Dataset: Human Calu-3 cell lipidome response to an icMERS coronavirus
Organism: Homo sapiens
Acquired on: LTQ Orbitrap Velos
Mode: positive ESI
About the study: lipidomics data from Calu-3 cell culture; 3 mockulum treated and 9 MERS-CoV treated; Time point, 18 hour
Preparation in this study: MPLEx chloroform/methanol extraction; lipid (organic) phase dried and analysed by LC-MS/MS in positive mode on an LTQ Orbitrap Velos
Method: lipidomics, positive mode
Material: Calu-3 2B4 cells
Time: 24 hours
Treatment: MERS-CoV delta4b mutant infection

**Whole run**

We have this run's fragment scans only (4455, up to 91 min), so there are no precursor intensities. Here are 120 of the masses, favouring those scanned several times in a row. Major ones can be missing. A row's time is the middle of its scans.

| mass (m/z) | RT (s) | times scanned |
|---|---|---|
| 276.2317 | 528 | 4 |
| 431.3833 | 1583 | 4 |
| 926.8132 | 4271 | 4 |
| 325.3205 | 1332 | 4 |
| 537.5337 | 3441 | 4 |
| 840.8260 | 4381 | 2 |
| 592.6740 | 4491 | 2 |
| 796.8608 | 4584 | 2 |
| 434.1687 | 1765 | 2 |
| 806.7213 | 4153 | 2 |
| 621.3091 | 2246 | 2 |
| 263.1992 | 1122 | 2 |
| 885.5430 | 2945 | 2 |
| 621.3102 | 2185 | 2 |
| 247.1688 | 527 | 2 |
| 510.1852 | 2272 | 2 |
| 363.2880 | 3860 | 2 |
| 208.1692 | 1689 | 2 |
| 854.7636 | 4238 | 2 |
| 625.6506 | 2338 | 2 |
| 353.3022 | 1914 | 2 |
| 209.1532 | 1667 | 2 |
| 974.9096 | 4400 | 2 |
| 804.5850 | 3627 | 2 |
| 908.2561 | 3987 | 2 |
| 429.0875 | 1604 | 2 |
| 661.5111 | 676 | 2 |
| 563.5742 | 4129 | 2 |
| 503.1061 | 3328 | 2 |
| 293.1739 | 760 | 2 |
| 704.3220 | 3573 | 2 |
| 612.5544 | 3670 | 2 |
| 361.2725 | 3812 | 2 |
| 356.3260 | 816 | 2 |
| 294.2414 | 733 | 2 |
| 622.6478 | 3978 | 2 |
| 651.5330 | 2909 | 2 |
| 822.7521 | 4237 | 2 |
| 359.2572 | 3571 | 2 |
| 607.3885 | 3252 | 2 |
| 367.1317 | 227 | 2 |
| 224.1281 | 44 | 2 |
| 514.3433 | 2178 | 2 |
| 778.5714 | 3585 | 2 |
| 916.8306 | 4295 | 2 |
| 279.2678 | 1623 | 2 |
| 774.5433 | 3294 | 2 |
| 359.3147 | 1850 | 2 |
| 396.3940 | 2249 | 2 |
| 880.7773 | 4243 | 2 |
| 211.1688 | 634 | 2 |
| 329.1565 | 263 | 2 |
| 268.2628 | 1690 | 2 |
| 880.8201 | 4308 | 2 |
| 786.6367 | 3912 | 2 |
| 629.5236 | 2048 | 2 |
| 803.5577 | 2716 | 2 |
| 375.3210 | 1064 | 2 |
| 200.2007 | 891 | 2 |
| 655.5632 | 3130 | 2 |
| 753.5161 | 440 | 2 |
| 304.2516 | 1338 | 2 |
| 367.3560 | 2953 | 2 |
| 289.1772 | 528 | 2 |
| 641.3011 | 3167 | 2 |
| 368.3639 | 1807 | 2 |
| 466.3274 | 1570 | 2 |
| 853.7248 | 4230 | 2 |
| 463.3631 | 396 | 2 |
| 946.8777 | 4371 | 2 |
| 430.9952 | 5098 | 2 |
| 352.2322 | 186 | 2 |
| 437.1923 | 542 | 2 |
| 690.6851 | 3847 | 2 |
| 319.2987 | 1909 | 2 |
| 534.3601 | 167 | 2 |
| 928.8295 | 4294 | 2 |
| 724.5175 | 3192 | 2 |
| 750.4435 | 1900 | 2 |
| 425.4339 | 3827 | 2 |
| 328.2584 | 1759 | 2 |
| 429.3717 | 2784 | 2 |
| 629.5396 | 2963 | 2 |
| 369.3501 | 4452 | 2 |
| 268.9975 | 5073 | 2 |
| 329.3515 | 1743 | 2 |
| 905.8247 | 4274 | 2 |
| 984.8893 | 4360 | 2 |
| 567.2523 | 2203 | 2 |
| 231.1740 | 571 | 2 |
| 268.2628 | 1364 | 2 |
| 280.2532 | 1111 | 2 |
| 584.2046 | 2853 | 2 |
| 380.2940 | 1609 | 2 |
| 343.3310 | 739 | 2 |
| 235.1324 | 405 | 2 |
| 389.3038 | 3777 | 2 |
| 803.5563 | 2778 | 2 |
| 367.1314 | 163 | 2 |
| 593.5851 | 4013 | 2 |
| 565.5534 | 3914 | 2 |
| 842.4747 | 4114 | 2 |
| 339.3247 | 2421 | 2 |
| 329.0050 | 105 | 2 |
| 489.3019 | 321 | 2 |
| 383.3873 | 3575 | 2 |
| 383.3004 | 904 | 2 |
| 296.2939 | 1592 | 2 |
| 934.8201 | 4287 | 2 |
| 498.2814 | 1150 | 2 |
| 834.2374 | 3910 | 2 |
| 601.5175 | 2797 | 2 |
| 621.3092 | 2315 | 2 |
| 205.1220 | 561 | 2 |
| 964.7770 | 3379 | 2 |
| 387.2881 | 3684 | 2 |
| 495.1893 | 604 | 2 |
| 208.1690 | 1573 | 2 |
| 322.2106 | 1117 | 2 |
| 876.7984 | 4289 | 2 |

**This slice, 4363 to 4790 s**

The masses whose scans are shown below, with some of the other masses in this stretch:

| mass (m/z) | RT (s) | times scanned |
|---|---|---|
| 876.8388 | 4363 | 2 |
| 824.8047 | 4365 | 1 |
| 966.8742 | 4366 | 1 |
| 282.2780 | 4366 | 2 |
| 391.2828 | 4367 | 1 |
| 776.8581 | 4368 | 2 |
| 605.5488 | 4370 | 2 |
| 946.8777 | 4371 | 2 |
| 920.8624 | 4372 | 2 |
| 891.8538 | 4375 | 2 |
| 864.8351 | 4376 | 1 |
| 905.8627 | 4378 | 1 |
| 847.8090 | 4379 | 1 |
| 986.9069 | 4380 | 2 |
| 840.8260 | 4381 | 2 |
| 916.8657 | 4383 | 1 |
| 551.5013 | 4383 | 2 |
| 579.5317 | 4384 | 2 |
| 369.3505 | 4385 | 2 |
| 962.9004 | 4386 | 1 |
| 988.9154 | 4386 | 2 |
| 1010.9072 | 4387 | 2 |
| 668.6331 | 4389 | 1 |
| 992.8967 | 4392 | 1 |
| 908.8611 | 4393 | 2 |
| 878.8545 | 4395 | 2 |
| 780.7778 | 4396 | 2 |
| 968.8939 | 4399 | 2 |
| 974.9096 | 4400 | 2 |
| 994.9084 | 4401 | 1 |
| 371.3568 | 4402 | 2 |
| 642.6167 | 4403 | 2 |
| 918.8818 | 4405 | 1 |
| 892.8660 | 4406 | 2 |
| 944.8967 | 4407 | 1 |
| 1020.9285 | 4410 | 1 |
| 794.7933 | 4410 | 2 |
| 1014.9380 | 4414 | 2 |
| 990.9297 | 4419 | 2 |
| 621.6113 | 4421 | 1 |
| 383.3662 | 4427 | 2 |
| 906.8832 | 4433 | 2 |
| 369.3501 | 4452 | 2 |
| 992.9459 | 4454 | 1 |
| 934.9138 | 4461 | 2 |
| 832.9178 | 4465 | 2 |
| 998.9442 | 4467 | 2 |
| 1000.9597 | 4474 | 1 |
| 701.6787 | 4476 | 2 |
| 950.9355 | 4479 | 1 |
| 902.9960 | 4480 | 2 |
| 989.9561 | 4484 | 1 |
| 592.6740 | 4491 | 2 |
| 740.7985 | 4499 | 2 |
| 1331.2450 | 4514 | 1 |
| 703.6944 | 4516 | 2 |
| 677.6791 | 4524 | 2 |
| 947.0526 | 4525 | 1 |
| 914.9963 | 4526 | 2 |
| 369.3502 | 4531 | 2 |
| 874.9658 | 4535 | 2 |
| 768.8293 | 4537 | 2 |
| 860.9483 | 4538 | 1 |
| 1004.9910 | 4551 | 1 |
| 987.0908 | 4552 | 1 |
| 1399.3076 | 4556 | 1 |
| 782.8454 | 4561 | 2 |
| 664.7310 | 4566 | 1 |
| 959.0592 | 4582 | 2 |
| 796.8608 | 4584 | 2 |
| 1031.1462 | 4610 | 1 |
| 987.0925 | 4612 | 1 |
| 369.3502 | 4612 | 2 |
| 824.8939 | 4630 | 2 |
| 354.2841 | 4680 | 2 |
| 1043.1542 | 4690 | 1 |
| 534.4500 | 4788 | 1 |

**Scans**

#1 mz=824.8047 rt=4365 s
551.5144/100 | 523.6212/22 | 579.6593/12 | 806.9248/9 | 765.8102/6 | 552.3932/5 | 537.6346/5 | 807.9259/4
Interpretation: Best ion formula, uncertain: C52H106NO5+. This scan alone may not settle the call.

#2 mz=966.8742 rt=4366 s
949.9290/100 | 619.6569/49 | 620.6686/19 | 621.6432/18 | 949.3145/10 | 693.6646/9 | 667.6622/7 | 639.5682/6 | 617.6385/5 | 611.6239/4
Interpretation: Best ion formula, uncertain: C63H114NO5+. The selected precursor is its M+2 isotope peak.

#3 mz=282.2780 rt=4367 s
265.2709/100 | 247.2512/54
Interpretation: Composition C18H36NO+; not identified further. This scan alone may not settle the call. Some main peaks are unassigned, so the spectrum may be mixed.

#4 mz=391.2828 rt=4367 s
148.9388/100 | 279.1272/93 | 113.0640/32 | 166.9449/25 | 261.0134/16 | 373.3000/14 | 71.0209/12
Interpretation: Best ion formula, uncertain: C24H39O4+. This scan alone may not settle the call. Some main peaks are unassigned, so the spectrum may be mixed.

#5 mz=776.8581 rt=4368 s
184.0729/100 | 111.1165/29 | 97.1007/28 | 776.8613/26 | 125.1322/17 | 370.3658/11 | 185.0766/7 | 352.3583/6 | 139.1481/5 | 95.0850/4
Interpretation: Small ions: 139.1481 C10H19+, 125.1322 C9H17+, 111.1165 C8H15+, 97.1007 C7H13+.

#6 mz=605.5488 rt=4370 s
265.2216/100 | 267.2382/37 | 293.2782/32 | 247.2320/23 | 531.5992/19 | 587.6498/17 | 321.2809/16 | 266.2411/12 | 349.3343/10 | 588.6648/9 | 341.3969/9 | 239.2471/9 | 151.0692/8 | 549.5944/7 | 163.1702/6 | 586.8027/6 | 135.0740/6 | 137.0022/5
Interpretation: Composition C39H73O4+; not identified further. This scan alone may not settle the call.

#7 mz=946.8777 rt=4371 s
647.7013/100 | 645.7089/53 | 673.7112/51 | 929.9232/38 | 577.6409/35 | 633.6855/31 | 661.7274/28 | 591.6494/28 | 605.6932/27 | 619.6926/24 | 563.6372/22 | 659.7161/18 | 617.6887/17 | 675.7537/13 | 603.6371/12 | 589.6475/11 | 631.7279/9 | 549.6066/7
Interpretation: Best ion formula, uncertain: C60H116NO6+.

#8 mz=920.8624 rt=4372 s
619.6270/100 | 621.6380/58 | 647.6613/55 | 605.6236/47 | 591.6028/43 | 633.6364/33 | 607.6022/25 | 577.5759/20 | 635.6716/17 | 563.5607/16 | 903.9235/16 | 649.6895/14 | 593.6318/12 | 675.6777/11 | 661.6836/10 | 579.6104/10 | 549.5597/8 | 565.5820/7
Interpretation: Best ion formula, uncertain: C58H114NO6+. Confidence 0.80.
Peak formulas, by exact mass: 661.6836 C45H89O2+; 635.6716 C43H87O2+; 607.6022 C40H79O3+; 605.6236 C41H81O2+; 549.5597 C37H73O2+

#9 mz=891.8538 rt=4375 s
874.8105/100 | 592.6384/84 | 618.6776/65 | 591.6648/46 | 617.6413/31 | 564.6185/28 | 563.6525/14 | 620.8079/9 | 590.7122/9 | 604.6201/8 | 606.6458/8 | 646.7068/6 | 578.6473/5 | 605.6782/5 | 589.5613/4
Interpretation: Best ion formula, uncertain: C57H112NO5+. The selected precursor is its M+1 isotope peak.

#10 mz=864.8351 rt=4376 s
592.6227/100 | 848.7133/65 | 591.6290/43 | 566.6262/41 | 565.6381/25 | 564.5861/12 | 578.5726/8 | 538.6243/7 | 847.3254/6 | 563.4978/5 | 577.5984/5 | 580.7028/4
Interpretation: Best ion formula, uncertain: C55H110NO5+. This scan alone may not settle the call.

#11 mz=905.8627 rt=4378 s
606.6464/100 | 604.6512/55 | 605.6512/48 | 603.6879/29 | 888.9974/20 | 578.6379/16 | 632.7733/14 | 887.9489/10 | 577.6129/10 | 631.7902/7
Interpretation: Best ion formula, uncertain: C57H113N2O5+. This scan alone may not settle the call.

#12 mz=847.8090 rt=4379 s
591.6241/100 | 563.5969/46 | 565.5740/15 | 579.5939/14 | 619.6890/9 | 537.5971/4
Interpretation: Best ion formula, uncertain: C55H107O5+. This scan alone may not settle the call.

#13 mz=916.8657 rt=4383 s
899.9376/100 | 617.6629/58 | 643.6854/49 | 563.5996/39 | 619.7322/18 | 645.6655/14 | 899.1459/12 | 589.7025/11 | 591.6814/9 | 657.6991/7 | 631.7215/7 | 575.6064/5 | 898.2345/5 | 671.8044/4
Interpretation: Best ion formula, uncertain: C59H114NO5+. This scan alone may not settle the call.

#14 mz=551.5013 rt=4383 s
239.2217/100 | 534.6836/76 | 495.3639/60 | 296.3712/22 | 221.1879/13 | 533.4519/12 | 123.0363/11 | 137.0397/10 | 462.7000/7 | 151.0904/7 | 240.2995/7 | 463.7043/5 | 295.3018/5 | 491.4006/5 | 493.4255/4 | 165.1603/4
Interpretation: Composition C35H67O4+; not identified further. This scan alone may not settle the call.

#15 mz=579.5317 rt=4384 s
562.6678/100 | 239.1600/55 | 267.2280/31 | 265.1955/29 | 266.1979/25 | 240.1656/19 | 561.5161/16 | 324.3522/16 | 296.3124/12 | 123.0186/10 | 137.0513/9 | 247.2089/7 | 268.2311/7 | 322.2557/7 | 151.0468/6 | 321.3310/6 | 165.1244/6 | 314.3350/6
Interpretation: Composition C37H71O4+; not identified further. This scan alone may not settle the call.

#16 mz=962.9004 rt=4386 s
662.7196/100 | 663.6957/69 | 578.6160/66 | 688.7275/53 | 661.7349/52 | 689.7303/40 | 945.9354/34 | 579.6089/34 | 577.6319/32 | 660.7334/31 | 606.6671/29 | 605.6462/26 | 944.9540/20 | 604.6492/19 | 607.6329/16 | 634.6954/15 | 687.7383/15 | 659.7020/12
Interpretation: Best ion formula, uncertain: C61H118NO6+. The selected precursor is its M+2 isotope peak.

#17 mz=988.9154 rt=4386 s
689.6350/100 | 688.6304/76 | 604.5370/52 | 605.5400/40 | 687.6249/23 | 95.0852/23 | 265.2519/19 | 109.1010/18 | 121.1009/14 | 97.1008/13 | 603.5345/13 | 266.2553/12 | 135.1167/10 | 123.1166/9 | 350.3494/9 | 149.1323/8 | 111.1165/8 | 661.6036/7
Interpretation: Best ion formula, uncertain: C63H120NO6+. The selected precursor is its M+2 isotope peak.

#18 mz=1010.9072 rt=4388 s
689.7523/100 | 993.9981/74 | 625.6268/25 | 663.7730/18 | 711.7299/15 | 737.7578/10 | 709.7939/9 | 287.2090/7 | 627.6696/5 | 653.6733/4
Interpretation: Best ion formula, uncertain: C65H120NO6+.
Peak formulas, by exact mass: 689.7523 C48H97O+; 625.6268 C44H81O+

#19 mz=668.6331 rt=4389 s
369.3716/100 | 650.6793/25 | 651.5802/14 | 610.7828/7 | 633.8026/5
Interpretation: [M+NH4]+ of CE 18:1, C45H78O2. This scan alone may not settle the call. Confidence 0.93.
Peak formulas, by exact mass: 369.3716 C24H49O2+

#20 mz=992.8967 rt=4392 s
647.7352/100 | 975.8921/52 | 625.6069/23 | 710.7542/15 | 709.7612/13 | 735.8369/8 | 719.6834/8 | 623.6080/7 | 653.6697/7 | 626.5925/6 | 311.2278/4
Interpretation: Best ion formula, uncertain: C65H118NO5+. This scan alone may not settle the call.

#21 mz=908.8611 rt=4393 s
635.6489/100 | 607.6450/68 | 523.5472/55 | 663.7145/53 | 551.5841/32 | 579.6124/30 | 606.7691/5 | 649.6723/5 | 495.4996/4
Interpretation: Best ion formula, uncertain: C57H114NO6+.

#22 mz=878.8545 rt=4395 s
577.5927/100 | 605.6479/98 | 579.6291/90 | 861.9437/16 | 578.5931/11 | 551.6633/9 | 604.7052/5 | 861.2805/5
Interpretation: Best ion formula, uncertain: C56H112NO5+. This scan alone may not settle the call. Confidence 0.68.
Peak formulas, by exact mass: 577.5927 C39H77O2+

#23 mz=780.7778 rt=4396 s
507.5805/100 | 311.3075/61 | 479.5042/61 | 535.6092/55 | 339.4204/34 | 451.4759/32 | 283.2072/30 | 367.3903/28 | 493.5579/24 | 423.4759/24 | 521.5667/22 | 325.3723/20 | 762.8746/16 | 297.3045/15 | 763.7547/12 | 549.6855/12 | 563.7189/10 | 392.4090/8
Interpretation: Best ion formula, uncertain: C50H102NO4+. This scan alone may not settle the call.

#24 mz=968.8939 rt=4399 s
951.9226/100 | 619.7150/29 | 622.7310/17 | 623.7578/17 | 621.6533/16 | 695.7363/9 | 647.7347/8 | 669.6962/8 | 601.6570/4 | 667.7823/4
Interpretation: Best ion formula, uncertain: C63H118NO5+. This scan alone may not settle the call. Some main peaks are unassigned, so the spectrum may be mixed.

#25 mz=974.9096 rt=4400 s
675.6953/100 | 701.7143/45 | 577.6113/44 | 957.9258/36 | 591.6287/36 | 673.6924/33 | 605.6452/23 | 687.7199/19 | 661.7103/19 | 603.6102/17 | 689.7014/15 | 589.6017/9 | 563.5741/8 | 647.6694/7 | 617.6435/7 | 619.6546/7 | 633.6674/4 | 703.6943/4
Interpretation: Best ion formula, uncertain: C62H120NO6+.

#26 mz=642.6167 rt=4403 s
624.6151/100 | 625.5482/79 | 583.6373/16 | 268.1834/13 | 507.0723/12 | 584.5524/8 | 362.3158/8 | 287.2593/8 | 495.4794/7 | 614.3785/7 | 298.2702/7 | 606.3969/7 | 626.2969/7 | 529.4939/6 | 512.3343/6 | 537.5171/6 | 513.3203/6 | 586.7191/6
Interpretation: Best ion formula, uncertain: C43H80NO2+.

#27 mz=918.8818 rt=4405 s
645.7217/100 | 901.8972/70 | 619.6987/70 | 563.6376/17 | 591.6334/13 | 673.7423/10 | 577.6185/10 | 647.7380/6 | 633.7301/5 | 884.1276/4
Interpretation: Best ion formula, uncertain: C59H116NO5+.

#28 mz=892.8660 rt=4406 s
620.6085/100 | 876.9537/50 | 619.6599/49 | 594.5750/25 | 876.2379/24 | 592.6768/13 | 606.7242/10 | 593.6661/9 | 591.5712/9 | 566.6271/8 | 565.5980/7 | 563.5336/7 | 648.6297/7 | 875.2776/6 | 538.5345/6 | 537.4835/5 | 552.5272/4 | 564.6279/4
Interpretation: Best ion formula, uncertain: C57H114NO5+. Confidence 0.87.
Peak formulas, by exact mass: 648.6297 C42H82NO3+; 592.6768 C41H86N+; 591.5712 C39H75O3+

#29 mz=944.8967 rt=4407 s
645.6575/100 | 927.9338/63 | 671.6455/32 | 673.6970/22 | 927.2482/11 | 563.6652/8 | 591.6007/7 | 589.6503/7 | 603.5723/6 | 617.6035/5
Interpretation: Best ion formula, uncertain: C61H118NO5+. This scan alone may not settle the call.

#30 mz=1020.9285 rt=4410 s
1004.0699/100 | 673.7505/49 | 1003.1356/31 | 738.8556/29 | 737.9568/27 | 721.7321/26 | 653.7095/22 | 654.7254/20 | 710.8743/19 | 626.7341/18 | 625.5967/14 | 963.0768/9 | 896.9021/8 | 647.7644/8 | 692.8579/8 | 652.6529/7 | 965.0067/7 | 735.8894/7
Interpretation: Best ion formula, uncertain: C67H122NO5+. This scan alone may not settle the call.

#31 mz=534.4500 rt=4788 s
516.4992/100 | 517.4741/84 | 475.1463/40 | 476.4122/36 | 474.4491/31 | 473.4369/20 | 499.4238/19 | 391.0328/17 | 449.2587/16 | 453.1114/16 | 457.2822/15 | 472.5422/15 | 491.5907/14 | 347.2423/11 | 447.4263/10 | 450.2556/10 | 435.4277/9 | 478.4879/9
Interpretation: Best ion formula, uncertain: C33H60NO4+.

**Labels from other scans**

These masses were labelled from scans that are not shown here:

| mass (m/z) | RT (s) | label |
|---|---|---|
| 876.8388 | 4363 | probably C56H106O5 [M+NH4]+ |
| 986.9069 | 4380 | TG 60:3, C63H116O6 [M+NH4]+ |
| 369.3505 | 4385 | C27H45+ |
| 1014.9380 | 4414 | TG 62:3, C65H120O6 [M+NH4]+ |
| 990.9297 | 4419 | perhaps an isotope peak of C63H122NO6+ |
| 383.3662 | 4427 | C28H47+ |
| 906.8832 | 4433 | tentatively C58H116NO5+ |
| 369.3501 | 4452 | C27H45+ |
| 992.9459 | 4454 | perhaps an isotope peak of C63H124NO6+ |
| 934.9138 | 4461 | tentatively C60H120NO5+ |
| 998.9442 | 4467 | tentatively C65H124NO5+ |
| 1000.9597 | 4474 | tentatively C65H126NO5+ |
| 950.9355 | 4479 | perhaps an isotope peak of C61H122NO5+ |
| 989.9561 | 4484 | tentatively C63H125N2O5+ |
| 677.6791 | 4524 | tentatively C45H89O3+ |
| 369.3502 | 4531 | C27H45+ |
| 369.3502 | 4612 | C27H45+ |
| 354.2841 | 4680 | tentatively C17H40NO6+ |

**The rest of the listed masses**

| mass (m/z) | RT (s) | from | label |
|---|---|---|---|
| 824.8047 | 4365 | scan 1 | tentatively C52H106NO5+ |
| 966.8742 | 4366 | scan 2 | perhaps an isotope peak of C63H114NO5+ |
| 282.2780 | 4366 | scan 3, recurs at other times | probably C18H36NO+ (the spectrum may be mixed) (perhaps background, or a peak's tail) |
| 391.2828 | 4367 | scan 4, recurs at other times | tentatively C24H39O4+ (the spectrum may be mixed) (perhaps background, or a peak's tail) |
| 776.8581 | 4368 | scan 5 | unknown |
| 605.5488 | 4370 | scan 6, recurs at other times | probably C39H73O4+ (perhaps background, or a peak's tail) |
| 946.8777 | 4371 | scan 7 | tentatively C60H116NO6+ |
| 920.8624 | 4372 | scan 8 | tentatively C58H114NO6+ |
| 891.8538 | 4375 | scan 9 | perhaps an isotope peak of C57H112NO5+ |
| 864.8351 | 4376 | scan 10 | tentatively C55H110NO5+ |
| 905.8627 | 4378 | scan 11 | tentatively C57H113N2O5+ |
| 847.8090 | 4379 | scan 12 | tentatively C55H107O5+ |
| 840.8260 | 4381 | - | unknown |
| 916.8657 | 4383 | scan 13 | tentatively C59H114NO5+ |
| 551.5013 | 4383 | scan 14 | probably C35H67O4+ |
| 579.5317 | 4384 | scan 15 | probably C37H71O4+ |
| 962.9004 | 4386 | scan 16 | perhaps an isotope peak of C61H118NO6+ |
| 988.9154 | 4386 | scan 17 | perhaps an isotope peak of C63H120NO6+ |
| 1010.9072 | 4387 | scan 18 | tentatively C65H120NO6+ |
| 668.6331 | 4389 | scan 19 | likely CE 18:1, C45H78O2 [M+NH4]+ |
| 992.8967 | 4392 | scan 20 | tentatively C65H118NO5+ |
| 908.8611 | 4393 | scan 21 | tentatively C57H114NO6+ |
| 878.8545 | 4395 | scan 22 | tentatively C56H112NO5+ |
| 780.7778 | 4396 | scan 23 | tentatively C50H102NO4+ |
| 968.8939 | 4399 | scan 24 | tentatively C63H118NO5+ (the spectrum may be mixed) |
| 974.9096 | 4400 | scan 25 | tentatively C62H120NO6+ |
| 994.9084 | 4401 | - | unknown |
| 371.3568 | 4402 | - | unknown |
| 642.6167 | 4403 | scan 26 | tentatively C43H80NO2+ |
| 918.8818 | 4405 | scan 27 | tentatively C59H116NO5+ |
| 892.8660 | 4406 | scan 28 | tentatively C57H114NO5+ |
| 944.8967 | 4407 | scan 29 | tentatively C61H118NO5+ |
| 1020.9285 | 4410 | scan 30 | tentatively C67H122NO5+ |
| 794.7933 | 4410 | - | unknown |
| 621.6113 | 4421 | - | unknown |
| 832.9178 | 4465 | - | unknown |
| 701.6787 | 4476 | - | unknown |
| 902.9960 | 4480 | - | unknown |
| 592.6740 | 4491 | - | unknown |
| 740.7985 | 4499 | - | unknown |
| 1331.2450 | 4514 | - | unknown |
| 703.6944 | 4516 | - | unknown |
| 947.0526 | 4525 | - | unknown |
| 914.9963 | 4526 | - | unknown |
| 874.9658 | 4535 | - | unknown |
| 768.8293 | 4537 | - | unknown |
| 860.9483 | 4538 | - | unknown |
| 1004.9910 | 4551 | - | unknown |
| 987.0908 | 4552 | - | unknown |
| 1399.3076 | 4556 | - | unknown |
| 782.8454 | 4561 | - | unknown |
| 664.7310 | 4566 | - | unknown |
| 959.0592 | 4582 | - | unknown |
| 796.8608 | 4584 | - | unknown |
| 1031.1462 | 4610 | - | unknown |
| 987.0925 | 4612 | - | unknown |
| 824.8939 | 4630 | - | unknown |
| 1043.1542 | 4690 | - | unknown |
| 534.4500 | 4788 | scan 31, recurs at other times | tentatively C33H60NO4+ (perhaps background, or a peak's tail) |